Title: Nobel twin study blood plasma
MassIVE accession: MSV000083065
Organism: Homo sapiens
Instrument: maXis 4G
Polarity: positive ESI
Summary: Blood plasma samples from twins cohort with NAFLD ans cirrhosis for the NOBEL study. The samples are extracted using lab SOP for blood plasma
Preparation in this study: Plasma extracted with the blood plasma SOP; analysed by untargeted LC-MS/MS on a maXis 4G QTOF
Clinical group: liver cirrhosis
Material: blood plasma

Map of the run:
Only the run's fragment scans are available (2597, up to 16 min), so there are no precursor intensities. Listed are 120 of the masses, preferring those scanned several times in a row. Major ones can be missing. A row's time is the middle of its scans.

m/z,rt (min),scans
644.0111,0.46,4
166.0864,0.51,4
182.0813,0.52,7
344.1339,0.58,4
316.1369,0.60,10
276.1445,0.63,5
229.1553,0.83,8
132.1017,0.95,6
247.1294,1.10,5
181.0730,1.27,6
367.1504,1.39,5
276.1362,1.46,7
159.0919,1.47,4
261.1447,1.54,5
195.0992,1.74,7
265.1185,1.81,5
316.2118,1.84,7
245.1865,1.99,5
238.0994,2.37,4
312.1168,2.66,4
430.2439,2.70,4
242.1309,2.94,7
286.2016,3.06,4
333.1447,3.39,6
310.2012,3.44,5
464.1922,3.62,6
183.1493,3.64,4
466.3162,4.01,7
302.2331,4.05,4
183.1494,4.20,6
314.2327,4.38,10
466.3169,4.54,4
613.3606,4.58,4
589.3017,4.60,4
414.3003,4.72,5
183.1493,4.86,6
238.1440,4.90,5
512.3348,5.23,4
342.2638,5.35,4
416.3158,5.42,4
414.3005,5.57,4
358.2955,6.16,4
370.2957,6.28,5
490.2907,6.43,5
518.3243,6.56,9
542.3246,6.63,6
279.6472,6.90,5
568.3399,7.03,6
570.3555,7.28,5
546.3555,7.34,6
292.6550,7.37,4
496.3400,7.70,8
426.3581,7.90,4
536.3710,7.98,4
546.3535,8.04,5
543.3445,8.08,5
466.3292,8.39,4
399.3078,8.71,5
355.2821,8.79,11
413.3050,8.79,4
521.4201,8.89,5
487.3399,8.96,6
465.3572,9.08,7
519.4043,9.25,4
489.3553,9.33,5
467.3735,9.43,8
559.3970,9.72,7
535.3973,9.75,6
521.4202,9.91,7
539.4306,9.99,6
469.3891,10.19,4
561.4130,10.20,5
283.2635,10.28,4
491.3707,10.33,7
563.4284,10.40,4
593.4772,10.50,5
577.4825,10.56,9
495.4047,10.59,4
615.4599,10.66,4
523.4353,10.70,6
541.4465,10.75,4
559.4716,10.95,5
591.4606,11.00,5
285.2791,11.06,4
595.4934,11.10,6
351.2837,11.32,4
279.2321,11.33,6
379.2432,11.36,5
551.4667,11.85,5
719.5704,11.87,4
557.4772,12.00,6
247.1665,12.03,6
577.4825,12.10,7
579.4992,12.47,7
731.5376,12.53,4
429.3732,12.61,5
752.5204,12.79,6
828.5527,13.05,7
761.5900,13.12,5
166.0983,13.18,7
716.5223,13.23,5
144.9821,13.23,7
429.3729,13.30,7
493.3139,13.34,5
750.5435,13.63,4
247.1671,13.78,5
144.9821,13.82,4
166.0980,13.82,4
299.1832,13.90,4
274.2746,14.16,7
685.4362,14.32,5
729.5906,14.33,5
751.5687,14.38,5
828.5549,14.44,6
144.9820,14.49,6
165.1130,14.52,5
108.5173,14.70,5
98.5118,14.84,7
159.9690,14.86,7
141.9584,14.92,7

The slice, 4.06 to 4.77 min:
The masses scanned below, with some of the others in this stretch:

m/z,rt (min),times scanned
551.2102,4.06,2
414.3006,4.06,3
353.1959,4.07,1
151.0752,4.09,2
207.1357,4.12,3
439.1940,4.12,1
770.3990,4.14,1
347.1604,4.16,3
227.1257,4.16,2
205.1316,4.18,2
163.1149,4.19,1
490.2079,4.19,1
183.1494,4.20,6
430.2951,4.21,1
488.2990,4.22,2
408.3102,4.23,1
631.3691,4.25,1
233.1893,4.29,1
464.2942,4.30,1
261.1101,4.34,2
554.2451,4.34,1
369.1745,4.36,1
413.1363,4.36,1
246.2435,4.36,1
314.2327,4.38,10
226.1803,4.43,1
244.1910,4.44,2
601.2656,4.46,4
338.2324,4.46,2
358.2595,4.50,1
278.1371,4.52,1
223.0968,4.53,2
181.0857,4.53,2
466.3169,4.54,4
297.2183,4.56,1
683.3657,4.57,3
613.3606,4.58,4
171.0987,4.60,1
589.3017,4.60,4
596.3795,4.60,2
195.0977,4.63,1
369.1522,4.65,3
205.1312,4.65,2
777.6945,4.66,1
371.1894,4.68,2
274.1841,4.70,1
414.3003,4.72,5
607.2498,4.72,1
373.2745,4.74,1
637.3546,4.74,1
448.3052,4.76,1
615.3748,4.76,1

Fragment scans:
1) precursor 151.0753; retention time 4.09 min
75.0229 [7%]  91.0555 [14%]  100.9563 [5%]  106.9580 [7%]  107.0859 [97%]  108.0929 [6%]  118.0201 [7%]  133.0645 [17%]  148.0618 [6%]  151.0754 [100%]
C9H11O2+; most likely C9H10O2 as [M+H]+. No structure assigned. A better scan would help confirm this.
Assigned peaks: 151.0754 = C9H11O2+ precursor; 133.0645 = C9H9O+ loss of H2O; 107.0859 = C8H11+ loss of CO2
Ranked candidates for C9H10O2 [M+H]+: 3,4-Dimethylbenzoic acid, Cc1ccc(C(=O)O)cc1C (0.09); 3,5-dimethylbenzoic acid, Cc1cc(C)cc(C(=O)O)c1 (0.05); something else (0.86)

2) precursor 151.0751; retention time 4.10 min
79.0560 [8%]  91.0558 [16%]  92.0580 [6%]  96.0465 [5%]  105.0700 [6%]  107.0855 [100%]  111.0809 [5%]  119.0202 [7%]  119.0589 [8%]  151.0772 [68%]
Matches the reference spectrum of Hydrocinnamic acid. Formula C9H10O2, ion [M+H]+, structure O=C(O)CCc1ccccc1. The isomer 3,4-Dimethylbenzoic acid (Cc1ccc(C(=O)O)cc1C) fits about as well. Class: Phenylpropanoids and polyketides > Phenylpropanoic acids.
Assigned peaks: 107.0855 = C8H11+ loss of CO2; 105.0700 = C8H9+ loss of CH2O2

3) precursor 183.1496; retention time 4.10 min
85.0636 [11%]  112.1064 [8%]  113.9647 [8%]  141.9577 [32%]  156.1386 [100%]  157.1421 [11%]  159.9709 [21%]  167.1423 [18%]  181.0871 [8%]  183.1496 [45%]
C10H19N2O+; most likely C10H18N2O as [M+H]+. No structure assigned. A better scan would help confirm this.
Assigned peaks: 183.1496 = C10H19N2O+ precursor; 156.1386 = C9H18NO+ loss of HCN

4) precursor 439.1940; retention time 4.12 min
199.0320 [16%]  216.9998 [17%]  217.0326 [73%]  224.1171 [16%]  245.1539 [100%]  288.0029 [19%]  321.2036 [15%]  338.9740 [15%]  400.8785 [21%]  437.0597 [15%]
Ion formula probably C20H32NaO9+.

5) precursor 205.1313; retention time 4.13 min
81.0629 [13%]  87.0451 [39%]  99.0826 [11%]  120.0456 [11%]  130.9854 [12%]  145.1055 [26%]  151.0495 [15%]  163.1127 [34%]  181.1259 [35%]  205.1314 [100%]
Comes out with scan 3, and together they fit one molecule, C10H18N2O, as [M+H]+ there and [M+Na]+ here. That would make the ion C10H18N2NaO+.

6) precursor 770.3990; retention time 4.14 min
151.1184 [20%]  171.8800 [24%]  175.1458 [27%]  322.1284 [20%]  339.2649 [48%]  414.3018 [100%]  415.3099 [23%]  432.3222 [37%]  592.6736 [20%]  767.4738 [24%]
Ion formula probably C38H60NO15+. A better scan would help confirm this.

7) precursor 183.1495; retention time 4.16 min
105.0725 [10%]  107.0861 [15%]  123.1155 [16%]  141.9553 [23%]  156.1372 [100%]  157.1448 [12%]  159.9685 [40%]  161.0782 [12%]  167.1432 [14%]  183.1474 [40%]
The ion is C10H19N2O+. A better scan would help confirm this.

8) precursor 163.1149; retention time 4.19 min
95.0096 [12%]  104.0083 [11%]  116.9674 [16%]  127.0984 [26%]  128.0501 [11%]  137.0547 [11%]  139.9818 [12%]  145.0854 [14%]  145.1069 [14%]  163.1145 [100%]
Ion formula probably C8H19OS+. A better scan would help confirm this.

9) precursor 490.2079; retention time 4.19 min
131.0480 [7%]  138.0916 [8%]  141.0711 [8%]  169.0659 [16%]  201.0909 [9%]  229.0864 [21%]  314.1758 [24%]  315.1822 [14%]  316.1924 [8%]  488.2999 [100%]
Ion formula probably C25H32NO9+. A better scan would help confirm this.

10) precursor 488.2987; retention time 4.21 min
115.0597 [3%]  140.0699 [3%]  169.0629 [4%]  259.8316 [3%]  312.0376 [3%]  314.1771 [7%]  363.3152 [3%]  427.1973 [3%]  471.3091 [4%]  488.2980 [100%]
The ion is C26H43NNaO6+. This ion alone may not settle the call.

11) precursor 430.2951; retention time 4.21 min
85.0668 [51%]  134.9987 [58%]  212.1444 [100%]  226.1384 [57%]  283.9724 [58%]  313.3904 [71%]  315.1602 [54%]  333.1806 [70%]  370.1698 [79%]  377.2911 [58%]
Ion formula probably C26H40NO4+. A better scan would help confirm this. Some main peaks are unassigned, so the spectrum may be mixed.

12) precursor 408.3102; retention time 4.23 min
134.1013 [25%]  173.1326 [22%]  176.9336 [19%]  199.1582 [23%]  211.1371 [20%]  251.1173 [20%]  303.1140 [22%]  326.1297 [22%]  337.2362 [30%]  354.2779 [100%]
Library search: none. Formula: undetermined. Losses from the precursor: 3 H2O to 354.2779. Fragments with one fitting formula: 173.1326 C13H17+.

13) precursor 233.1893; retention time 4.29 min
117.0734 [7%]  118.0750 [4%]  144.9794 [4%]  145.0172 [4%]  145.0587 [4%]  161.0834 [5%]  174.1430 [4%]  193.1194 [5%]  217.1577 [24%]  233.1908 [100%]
Ion formula probably C16H25O+. A better scan would help confirm this.

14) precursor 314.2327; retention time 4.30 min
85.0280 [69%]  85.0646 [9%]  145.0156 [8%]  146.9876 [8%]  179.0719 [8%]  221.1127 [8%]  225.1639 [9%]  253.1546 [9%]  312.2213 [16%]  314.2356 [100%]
Level 3: CAR 10:1 | C17H31NO4 | [M+H]+. Double-bond position and branching are not determined.
Assigned peaks: 314.2356 = C17H32NO4+ precursor; 225.1639 = C17H21+; 85.0646 = C5H9O+; 85.0280 = C4H5O2+

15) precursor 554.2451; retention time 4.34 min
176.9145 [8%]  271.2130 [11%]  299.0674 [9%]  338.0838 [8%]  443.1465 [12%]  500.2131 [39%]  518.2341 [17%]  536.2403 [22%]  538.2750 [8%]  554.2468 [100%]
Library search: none. Formula: undetermined. Losses from the precursor: 3 H2O to 500.2131.

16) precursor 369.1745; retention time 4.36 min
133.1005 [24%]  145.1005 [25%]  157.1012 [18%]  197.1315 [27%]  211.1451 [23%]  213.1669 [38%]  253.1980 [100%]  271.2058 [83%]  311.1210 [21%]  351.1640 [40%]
Ion formula probably C19H29O5S+. A better scan would help confirm this.

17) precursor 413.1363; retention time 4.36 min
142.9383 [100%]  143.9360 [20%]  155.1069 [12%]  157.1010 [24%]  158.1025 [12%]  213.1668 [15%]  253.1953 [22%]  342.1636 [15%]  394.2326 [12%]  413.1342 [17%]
Ion formula probably C21H26KO6+.
Assigned peaks: 413.1342 = C21H26KO6+ precursor; 157.1010 = C12H13+; 155.1069 = C9H15O2+; 142.9383 = C2KO5+

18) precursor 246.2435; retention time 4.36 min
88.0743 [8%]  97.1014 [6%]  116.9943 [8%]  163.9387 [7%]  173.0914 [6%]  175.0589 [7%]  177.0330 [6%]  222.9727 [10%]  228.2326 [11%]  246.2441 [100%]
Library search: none. Formula: undetermined. Losses from the precursor: H2O to 228.2326.

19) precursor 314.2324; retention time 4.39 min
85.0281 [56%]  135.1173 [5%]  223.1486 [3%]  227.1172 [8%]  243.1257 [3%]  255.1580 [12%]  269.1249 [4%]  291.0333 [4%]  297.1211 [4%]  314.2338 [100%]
The ion is C17H32NO4+. Likely class: Fatty Acyls.
Assigned peaks: 314.2338 = C17H32NO4+ precursor; 255.1580 = C14H23O4+ loss of C3H9N; 135.1173 = C10H15+; 85.0281 = C4H5O2+

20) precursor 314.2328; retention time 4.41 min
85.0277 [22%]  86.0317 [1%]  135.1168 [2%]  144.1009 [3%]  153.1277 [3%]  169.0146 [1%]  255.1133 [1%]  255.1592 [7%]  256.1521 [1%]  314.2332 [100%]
Fragments are those of a acylcarnitine. Mass fits CAR 10:1, C17H31NO4, as [M+H]+.
Assigned peaks: 314.2332 = C17H32NO4+ precursor; 255.1592 = C14H23O4+ loss of C3H9N; 153.1277 = C10H17O+; 144.1009 = C7H14NO2+; 135.1168 = C10H15+; 85.0277 = C4H5O2+

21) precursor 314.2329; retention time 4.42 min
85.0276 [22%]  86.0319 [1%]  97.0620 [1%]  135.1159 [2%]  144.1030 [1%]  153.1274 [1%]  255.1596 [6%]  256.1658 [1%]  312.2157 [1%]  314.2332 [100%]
Lipid: CAR 10:1 (C17H31NO4, [M+H]+). Double-bond position and branching are not determined.
Assigned peaks: 314.2332 = C17H32NO4+ precursor; 255.1596 = C14H23O4+ loss of C3H9N; 153.1274 = C10H17O+; 135.1159 = C10H15+; 85.0276 = C4H5O2+

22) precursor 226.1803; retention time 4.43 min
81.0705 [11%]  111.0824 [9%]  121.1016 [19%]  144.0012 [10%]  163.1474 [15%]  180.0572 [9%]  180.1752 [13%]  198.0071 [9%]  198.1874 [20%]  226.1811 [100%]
The ion is C13H24NO2+.

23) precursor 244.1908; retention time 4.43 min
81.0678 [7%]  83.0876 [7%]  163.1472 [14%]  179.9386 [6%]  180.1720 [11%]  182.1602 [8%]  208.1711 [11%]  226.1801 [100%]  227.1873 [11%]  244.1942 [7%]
C13H26NO3+; most likely C13H25NO3 as [M+H]+. No structure assigned. A better scan would help confirm this.
Assigned peaks: 226.1801 = C13H24NO2+ loss of H2O; 163.1472 = C12H19+
Ranked candidates for C13H25NO3 [M+H]+: N-Undecanoylglycine, CCCCCCCCCCC(=O)NCC(=O)O (0.15); something else (0.85)

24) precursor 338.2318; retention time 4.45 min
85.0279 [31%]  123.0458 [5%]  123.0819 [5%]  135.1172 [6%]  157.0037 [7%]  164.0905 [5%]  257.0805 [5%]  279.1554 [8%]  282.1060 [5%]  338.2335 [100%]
Ion formula probably C19H32NO4+. A better scan would help confirm this.

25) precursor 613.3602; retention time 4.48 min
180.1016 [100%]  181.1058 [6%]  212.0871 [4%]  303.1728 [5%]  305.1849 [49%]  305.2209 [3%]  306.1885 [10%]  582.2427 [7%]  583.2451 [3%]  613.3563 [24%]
Ion formula probably C33H49N4O7+.
Assigned peaks: 613.3563 = C33H49N4O7+ precursor; 305.1849 = C17H25N2O3+; 180.1016 = C10H14NO2+

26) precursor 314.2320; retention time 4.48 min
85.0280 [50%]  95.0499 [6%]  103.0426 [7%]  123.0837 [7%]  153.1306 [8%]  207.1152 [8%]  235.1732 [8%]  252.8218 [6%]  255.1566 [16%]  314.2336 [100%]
The ion is C17H32NO4+. A better scan would help confirm this.

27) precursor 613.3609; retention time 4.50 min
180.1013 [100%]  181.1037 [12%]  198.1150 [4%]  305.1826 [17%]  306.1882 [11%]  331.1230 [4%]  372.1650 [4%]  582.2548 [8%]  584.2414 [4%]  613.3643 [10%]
Ion formula probably C33H49N4O7+.
Assigned peaks: 613.3643 = C33H49N4O7+ precursor; 331.1230 = C24H15N2+; 180.1013 = C10H14NO2+

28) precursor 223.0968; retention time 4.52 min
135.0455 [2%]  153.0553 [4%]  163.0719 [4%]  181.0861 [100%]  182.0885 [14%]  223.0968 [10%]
The ion is C12H15O4+. A better scan would help confirm this.
Assigned peaks: 223.0968 = C12H15O4+ precursor; 181.0861 = C10H13O3+ loss of C2H2O

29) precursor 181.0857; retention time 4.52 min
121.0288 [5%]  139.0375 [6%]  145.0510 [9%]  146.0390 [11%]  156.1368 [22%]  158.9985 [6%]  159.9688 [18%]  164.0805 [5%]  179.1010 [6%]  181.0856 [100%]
The ion is C10H13O3+. A better scan would help confirm this.

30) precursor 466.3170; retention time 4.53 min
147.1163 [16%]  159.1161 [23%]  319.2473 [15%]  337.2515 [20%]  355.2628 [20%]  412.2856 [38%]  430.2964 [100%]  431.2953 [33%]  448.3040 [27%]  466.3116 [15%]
The ion is C26H44NO6+.

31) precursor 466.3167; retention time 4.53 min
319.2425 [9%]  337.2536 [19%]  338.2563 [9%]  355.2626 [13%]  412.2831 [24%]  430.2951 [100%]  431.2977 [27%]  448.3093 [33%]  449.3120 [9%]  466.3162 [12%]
Tentatively glycohyocholic acid, CC(CCC(=O)NCC(=O)O)C1CCC2C3C(O)C(O)C4CC(O)CCC4(C)C3CCC12C or a related isomer (C26H43NO6, [M+H]+).
Assigned peaks: 466.3162 = C26H44NO6+ precursor; 430.2951 = C26H40NO4+ loss of 2 H2O; 412.2831 = C26H38NO3+ loss of 3 H2O; 355.2626 = C24H35O2+; 319.2425 = C24H31+

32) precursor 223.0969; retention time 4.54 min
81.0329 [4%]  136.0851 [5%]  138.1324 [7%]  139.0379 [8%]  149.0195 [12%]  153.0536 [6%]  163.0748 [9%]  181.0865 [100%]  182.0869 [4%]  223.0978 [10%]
The ion is C12H15O4+. A better scan would help confirm this.
Assigned peaks: 223.0978 = C12H15O4+ precursor; 181.0865 = C10H13O3+ loss of C2H2O; 163.0748 = C10H11O2+ loss of C2H4O2; 153.0536 = C8H9O3+ loss of C4H6O; 139.0379 = C7H7O3+ loss of C5H8O

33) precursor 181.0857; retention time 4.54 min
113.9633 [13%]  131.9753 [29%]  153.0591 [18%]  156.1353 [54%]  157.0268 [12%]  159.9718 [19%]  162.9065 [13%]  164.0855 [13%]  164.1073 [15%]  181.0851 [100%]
The ion is C10H13O3+. A better scan would help confirm this. Some main peaks are unassigned, so the spectrum may be mixed.

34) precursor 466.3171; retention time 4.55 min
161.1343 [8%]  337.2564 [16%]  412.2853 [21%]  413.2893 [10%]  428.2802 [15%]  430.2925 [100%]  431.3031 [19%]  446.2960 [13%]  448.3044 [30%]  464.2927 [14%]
The ion is C26H44NO6+.

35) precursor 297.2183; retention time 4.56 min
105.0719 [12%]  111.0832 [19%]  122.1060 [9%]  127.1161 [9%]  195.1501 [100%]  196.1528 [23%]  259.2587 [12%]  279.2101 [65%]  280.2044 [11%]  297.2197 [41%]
Ion formula probably C16H29N2O3+. A better scan would help confirm this.

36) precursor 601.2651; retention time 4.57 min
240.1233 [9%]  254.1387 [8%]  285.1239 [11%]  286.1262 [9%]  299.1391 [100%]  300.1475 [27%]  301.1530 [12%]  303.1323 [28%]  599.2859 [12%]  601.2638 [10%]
C33H37N4O7+; most likely C33H36N4O7 as [M+H]+. No structure assigned. Likely class: Tetrapyrroles and derivatives.
Assigned peaks: 601.2638 = C33H37N4O7+ precursor; 299.1391 = C17H19N2O3+; 254.1387 = C13H20NO4+; 240.1233 = C12H18NO4+

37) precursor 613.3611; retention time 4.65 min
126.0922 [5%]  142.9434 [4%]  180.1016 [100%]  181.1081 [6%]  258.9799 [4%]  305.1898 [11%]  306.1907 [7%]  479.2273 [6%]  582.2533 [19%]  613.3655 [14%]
Ion formula probably C33H49N4O7+. A better scan would help confirm this.
Assigned peaks: 613.3655 = C33H49N4O7+ precursor; 306.1907 = C14H28NO6+; 305.1898 = C22H25O+; 181.1081 = C8H13N4O+; 180.1016 = C10H14NO2+

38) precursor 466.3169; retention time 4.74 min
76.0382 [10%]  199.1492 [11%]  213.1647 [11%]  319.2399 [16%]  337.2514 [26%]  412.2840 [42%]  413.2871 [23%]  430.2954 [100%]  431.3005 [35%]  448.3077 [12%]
Putatively glycocholic acid (C26H43NO6, [M+H]+): CC(CCC(=O)NCC(=O)O)C1CCC2C3C(O)CC4CC(O)CCC4(C)C3CC(O)C12C.
Assigned peaks: 430.2954 = C26H40NO4+ loss of 2 H2O; 412.2840 = C26H38NO3+ loss of 3 H2O; 337.2514 = C24H33O+

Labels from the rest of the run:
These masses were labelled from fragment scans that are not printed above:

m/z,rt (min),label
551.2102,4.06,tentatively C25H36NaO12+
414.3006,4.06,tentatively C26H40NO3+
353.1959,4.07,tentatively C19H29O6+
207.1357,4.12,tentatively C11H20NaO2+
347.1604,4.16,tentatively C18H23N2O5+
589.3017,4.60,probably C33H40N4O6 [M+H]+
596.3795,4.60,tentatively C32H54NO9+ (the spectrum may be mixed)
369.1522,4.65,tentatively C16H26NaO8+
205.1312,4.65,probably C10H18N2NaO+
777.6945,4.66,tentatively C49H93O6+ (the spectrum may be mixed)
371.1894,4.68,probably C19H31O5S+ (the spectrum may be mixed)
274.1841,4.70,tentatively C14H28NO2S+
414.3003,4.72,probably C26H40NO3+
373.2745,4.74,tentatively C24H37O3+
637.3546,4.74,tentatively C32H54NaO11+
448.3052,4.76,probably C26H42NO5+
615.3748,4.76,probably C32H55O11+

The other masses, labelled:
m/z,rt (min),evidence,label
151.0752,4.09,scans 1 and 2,"putatively Hydrocinnamic acid or an isomer, C9H10O2 [M+H]+"
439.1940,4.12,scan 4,tentatively C20H32NaO9+
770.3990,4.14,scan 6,tentatively C38H60NO15+
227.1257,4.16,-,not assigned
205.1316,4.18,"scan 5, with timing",probably [M+Na]+ of the molecule that gives 183.1494 (C10H18N2O)
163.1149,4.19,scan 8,tentatively C8H19OS+
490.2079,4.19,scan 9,tentatively C25H32NO9+
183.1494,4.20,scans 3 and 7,probably C10H18N2O [M+H]+
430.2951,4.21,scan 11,tentatively C26H40NO4+ (the spectrum may be mixed)
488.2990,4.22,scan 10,probably C26H43NNaO6+
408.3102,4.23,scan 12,not assigned
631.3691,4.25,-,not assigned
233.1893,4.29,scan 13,tentatively C16H25O+
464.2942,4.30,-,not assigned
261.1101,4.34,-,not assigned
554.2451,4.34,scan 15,not assigned
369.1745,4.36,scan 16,tentatively C19H29O5S+
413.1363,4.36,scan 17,tentatively C21H26KO6+
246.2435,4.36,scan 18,not assigned
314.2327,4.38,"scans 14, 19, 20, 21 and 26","CAR 10:1, C17H31NO4 [M+H]+"
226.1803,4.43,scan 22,probably C13H24NO2+
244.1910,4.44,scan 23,probably C13H25NO3 [M+H]+
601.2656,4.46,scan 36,probably C33H36N4O7 [M+H]+
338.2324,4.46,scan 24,tentatively C19H32NO4+
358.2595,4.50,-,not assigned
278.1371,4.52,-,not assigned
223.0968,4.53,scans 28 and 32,probably C12H15O4+
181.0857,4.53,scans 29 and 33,probably C10H13O3+
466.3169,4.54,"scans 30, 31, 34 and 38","putatively glycocholic acid, C26H43NO6 [M+H]+"
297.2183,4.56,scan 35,tentatively C16H29N2O3+
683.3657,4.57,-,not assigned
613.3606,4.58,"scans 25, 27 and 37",tentatively C33H49N4O7+
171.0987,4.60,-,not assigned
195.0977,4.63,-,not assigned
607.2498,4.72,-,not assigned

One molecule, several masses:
- At 4.20 min, 2 masses probably come from one molecule, C10H18N2O: 183.1494 [M+H]+ and 205.1316 [M+Na]+.